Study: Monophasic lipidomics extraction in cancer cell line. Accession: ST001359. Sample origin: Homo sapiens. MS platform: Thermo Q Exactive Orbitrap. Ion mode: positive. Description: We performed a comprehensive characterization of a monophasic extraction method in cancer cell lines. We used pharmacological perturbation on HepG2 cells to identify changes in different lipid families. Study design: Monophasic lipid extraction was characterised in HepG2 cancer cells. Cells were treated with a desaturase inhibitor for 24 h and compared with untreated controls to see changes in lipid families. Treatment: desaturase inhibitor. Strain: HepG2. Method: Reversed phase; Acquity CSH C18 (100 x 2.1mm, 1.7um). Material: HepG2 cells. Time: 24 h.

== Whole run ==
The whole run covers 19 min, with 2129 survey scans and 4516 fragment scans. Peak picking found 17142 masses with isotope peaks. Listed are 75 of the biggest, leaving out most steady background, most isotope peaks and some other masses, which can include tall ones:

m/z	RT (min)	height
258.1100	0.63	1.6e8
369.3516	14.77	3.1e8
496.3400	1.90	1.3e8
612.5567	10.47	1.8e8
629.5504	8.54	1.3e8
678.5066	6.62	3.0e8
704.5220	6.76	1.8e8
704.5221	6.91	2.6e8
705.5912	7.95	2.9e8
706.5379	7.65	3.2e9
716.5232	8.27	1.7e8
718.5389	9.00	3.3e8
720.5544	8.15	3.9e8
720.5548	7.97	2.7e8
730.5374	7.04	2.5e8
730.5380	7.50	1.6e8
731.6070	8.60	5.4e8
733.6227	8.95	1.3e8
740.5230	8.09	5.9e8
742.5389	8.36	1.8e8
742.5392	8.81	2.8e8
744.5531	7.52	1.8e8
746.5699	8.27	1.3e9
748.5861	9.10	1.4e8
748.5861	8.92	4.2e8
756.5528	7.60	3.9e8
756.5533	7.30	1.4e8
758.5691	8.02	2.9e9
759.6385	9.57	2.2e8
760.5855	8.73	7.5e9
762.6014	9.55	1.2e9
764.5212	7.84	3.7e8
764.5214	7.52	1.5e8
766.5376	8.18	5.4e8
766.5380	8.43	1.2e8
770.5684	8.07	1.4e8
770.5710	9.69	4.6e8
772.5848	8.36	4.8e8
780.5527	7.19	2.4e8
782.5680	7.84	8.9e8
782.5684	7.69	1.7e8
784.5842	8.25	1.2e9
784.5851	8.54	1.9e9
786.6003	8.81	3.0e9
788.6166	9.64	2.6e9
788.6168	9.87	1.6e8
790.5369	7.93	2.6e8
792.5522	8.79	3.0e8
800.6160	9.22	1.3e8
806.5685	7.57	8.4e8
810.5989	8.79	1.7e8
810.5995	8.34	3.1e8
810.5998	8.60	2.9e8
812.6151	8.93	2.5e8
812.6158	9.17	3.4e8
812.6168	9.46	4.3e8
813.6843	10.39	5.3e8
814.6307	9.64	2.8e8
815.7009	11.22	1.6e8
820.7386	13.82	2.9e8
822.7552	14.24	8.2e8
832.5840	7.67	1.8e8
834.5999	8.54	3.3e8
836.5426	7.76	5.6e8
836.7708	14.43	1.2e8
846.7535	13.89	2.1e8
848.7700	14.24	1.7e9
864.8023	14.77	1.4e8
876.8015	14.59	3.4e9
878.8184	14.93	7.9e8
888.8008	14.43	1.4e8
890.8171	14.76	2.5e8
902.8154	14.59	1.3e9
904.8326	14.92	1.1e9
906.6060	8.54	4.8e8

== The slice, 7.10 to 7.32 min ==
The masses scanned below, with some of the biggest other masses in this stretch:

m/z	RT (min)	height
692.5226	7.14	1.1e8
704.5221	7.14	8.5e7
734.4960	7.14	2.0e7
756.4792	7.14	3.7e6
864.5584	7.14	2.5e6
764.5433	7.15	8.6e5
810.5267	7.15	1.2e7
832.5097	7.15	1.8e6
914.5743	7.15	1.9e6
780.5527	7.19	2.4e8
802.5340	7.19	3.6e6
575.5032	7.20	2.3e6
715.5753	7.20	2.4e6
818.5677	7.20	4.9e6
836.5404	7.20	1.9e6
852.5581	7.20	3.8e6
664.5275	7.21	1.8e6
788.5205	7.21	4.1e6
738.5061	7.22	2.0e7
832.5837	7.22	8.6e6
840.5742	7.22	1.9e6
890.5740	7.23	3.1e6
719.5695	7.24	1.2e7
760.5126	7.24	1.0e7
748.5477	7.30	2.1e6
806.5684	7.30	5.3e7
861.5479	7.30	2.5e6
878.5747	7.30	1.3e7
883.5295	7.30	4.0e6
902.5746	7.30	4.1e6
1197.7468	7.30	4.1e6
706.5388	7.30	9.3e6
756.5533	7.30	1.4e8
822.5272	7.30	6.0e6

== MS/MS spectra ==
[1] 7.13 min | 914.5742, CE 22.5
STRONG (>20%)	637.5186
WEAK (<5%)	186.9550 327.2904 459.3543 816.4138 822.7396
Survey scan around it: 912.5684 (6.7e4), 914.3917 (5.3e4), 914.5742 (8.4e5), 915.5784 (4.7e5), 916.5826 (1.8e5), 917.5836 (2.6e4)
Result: phosphatidylinositol; PI 39:6; C48H81O13P; [M+NH4]+.

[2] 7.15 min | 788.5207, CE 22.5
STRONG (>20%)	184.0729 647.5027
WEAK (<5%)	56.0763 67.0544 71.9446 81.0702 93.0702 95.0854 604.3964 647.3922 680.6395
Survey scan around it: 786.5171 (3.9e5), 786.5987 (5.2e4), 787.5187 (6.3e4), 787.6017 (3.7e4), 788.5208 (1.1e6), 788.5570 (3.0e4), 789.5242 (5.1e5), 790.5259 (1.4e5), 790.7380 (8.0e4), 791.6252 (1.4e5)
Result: Composition C45H75NO8P+; not identified further.
Annotated peaks:
- m/z 184.0729 C5H15NO4P+
- m/z 647.5027 C43H67O4+

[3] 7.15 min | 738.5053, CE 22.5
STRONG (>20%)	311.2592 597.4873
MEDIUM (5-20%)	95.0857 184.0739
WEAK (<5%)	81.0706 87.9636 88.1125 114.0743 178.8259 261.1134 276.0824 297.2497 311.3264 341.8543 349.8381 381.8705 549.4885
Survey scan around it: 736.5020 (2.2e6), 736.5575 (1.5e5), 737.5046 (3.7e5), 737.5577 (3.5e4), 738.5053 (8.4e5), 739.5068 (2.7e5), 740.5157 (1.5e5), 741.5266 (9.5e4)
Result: Composition C41H73NO8P+; not identified further. Class: Glycerophospholipids.
Annotated peaks:
- m/z 88.1125 C5H14N+
- m/z 95.0857 C7H11+
- m/z 184.0739 C5H15NO4P+
- m/z 311.2592 C19H35O3+
- m/z 549.4885 C35H65O4+
- m/z 597.4873 C39H65O4+

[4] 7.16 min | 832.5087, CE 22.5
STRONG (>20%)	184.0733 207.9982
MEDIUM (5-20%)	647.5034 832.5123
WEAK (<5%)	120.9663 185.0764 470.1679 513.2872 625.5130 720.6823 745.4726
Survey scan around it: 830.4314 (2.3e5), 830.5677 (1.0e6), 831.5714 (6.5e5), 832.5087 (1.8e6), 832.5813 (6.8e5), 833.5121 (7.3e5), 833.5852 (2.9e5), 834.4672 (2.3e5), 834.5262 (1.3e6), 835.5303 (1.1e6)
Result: Ion formula probably C44H76NNaO10P+.
Annotated peaks:
- m/z 207.9982 C3H8NNaO6P+
- m/z 832.5123 C44H76NNaO10P+ (precursor)

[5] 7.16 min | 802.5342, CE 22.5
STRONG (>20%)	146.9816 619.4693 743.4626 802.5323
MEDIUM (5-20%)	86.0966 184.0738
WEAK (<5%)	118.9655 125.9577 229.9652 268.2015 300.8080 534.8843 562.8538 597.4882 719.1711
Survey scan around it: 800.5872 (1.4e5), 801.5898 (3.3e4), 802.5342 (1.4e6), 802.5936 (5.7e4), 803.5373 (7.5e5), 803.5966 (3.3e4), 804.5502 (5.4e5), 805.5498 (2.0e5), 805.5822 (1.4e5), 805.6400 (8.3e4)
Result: Likely formula C44H78NO8P ([M+Na]+, ion C44H78NNaO8P+).
Annotated peaks:
- m/z 86.0966 C5H12N+
- m/z 146.9816 C2H5NaO4P+
- m/z 743.4626 C41H69NaO8P+ (loss of C3H9N)
- m/z 802.5323 C44H78NNaO8P+ (precursor)

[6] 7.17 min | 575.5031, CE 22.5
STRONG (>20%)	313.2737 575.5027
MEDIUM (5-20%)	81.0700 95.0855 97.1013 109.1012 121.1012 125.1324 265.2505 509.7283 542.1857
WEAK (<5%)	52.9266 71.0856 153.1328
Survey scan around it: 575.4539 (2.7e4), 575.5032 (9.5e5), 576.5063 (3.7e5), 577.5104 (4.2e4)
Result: Ion formula probably C37H67O4+.
Annotated peaks:
- m/z 71.0856 C5H11+
- m/z 81.0700 C6H9+
- m/z 95.0855 C7H11+
- m/z 97.1013 C7H13+
- m/z 109.1012 C8H13+
- m/z 121.1012 C9H13+
- m/z 125.1324 C9H17+
- m/z 313.2737 C19H37O3+
- m/z 575.5027 C37H67O4+ (precursor)

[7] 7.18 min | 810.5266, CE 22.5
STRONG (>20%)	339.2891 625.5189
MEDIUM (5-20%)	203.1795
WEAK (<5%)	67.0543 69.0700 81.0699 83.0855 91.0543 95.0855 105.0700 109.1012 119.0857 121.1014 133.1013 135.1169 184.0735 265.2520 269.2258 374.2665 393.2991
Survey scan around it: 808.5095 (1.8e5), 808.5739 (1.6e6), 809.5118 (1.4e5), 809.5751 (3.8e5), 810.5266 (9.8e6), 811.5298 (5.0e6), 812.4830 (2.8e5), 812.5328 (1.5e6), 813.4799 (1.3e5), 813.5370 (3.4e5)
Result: phosphatidylserine; PS 38:5; C44H76NO10P; [M+H]+.
Annotated peaks:
- m/z 95.0855 C7H11+
- m/z 203.1795 C15H23+
- m/z 269.2258 C20H29+
- m/z 339.2891 C21H39O3+

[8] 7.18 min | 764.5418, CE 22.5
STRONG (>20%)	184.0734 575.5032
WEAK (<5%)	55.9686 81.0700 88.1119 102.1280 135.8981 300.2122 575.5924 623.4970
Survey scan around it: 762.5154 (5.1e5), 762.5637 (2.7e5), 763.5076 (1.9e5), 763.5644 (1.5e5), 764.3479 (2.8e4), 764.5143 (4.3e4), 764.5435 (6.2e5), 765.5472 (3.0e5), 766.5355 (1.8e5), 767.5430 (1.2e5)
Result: Composition C40H79NO10P+; not identified further.
Annotated peaks:
- m/z 184.0734 C5H15NO4P+
- m/z 575.5032 C37H67O4+

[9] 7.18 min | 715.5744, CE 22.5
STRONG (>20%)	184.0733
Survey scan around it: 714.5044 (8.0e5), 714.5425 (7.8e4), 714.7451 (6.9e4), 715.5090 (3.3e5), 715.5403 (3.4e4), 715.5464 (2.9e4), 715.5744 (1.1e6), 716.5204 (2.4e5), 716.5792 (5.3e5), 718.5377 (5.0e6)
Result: Likely the lipid SM 35:2;O2 (C40H79N2O6P, [M+H]+).
Annotated peaks:
- m/z 184.0733 C5H15NO4P+

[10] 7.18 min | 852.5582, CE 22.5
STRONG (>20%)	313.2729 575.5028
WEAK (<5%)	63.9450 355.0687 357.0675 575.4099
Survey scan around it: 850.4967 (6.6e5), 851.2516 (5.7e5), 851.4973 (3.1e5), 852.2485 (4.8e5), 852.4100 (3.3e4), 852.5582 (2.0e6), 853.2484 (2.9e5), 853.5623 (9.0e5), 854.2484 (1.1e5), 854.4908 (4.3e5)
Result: phosphatidylinositol; PI 34:2; C43H79O13P; [M+NH4]+.
Annotated peaks:
- m/z 313.2729 C19H37O3+
- m/z 575.5028 C37H67O4+

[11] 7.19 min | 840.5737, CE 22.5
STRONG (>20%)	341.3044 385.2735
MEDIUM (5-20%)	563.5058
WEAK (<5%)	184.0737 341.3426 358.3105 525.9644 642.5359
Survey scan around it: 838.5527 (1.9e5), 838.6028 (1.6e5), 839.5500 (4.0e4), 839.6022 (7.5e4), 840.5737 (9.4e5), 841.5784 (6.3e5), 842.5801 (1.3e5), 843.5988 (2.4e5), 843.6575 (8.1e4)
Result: Composition C46H83NO10P+; not identified further.
Annotated peaks:
- m/z 184.0737 C5H15NO4P+
- m/z 341.3044 C21H41O3+

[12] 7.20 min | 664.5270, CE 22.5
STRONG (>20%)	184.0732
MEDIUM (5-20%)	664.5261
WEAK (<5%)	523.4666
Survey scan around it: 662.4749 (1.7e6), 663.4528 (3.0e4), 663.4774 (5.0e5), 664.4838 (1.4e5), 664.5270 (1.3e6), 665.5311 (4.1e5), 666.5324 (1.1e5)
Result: Lipid: PC O-28:0 (C36H74NO7P, [M+H]+). Only the total of carbons and double bonds is known.
Annotated peaks:
- m/z 184.0732 C5H15NO4P+
- m/z 664.5261 C36H75NO7P+ (precursor)

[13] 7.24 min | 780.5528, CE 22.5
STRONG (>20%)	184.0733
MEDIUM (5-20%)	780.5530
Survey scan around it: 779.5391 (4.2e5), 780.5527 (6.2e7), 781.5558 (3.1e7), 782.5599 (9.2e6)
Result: Elutes with scan 5, and together they fit one molecule, C44H78NO8P, as [M+Na]+ there and [M+H]+ here. Likely the lipid PC 36:5 (C44H78NO8P, [M+H]+).
Annotated peaks:
- m/z 184.0733 C5H15NO4P+
- m/z 780.5530 C44H79NO8P+ (precursor)

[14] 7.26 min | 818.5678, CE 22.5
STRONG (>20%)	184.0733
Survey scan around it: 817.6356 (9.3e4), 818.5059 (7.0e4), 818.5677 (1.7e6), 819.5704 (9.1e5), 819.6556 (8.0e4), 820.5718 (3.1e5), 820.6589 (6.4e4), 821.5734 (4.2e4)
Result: Ion formula probably C47H81NO8P+.
Annotated peaks:
- m/z 184.0733 C5H15NO4P+

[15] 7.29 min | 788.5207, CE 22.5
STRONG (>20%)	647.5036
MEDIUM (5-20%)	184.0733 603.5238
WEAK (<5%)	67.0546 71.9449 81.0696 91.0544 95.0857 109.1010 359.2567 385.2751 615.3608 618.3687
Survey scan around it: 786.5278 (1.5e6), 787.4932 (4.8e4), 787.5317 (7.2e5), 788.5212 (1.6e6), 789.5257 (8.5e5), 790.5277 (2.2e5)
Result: Composition C45H75NO8P+; not identified further.
Annotated peaks:
- m/z 184.0733 C5H15NO4P+
- m/z 647.5036 C43H67O4+

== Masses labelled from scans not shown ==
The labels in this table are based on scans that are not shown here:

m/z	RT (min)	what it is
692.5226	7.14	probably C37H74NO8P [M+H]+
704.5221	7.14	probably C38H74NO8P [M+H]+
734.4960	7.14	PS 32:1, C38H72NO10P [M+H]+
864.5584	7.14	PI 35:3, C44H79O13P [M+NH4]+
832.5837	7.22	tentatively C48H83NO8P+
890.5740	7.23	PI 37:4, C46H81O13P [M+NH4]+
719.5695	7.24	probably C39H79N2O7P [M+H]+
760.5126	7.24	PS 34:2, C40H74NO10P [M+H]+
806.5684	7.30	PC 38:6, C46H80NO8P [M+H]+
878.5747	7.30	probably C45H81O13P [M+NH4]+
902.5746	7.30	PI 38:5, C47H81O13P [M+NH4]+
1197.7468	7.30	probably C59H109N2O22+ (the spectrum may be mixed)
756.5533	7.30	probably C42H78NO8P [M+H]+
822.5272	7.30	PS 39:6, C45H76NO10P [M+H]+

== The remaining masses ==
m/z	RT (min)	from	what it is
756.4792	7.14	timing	probably [M+Na]+ of the molecule that gives 734.4960 (PS 32:1)
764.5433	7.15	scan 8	C40H79NO10P+
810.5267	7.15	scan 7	PS 38:5, C44H76NO10P [M+H]+
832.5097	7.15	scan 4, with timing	probably [M+Na]+ of the molecule that gives 810.5267 (PS 38:5)
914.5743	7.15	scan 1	PI 39:6, C48H81O13P [M+NH4]+
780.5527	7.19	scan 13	likely PC 36:5, C44H78NO8P [M+H]+
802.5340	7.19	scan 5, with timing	probably [M+Na]+ of the molecule that gives 780.5527 (likely PC 36:5)
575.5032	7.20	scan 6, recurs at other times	tentatively C37H67O4+ (perhaps background, or a peak's tail)
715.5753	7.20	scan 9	likely SM 35:2;O2, C40H79N2O6P [M+H]+
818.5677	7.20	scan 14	tentatively C47H81NO8P+
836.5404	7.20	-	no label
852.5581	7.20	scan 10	PI 34:2, C43H79O13P [M+NH4]+
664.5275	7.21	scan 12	PC O-28:0, C36H74NO7P [M+H]+
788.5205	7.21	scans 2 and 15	C45H75NO8P+
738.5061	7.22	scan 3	C41H73NO8P+
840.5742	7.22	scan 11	C46H83NO10P+
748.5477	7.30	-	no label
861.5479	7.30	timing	probably [M+H]+ of the molecule that gives 878.5747 (C45H81O13P)
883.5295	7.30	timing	probably [M+Na]+ of the molecule that gives 878.5747 (C45H81O13P)
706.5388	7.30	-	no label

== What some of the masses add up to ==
- At 7.14 min, 2 masses probably come from one molecule, PS 32:1 (C38H72NO10P): 734.4960 [M+H]+ and 756.4792 [M+Na]+.
- At 7.15 min, 2 masses probably come from one molecule, PS 38:5 (C44H76NO10P): 810.5267 [M+H]+ and 832.5097 [M+Na]+.
- At 7.19 min, 2 masses probably come from one molecule, likely PC 36:5 (C44H78NO8P): 780.5527 [M+H]+ and 802.5340 [M+Na]+.
- At 7.30 min, 3 masses probably come from one molecule, C45H81O13P: 878.5747 [M+NH4]+, 861.5479 [M+H]+ and 883.5295 [M+Na]+.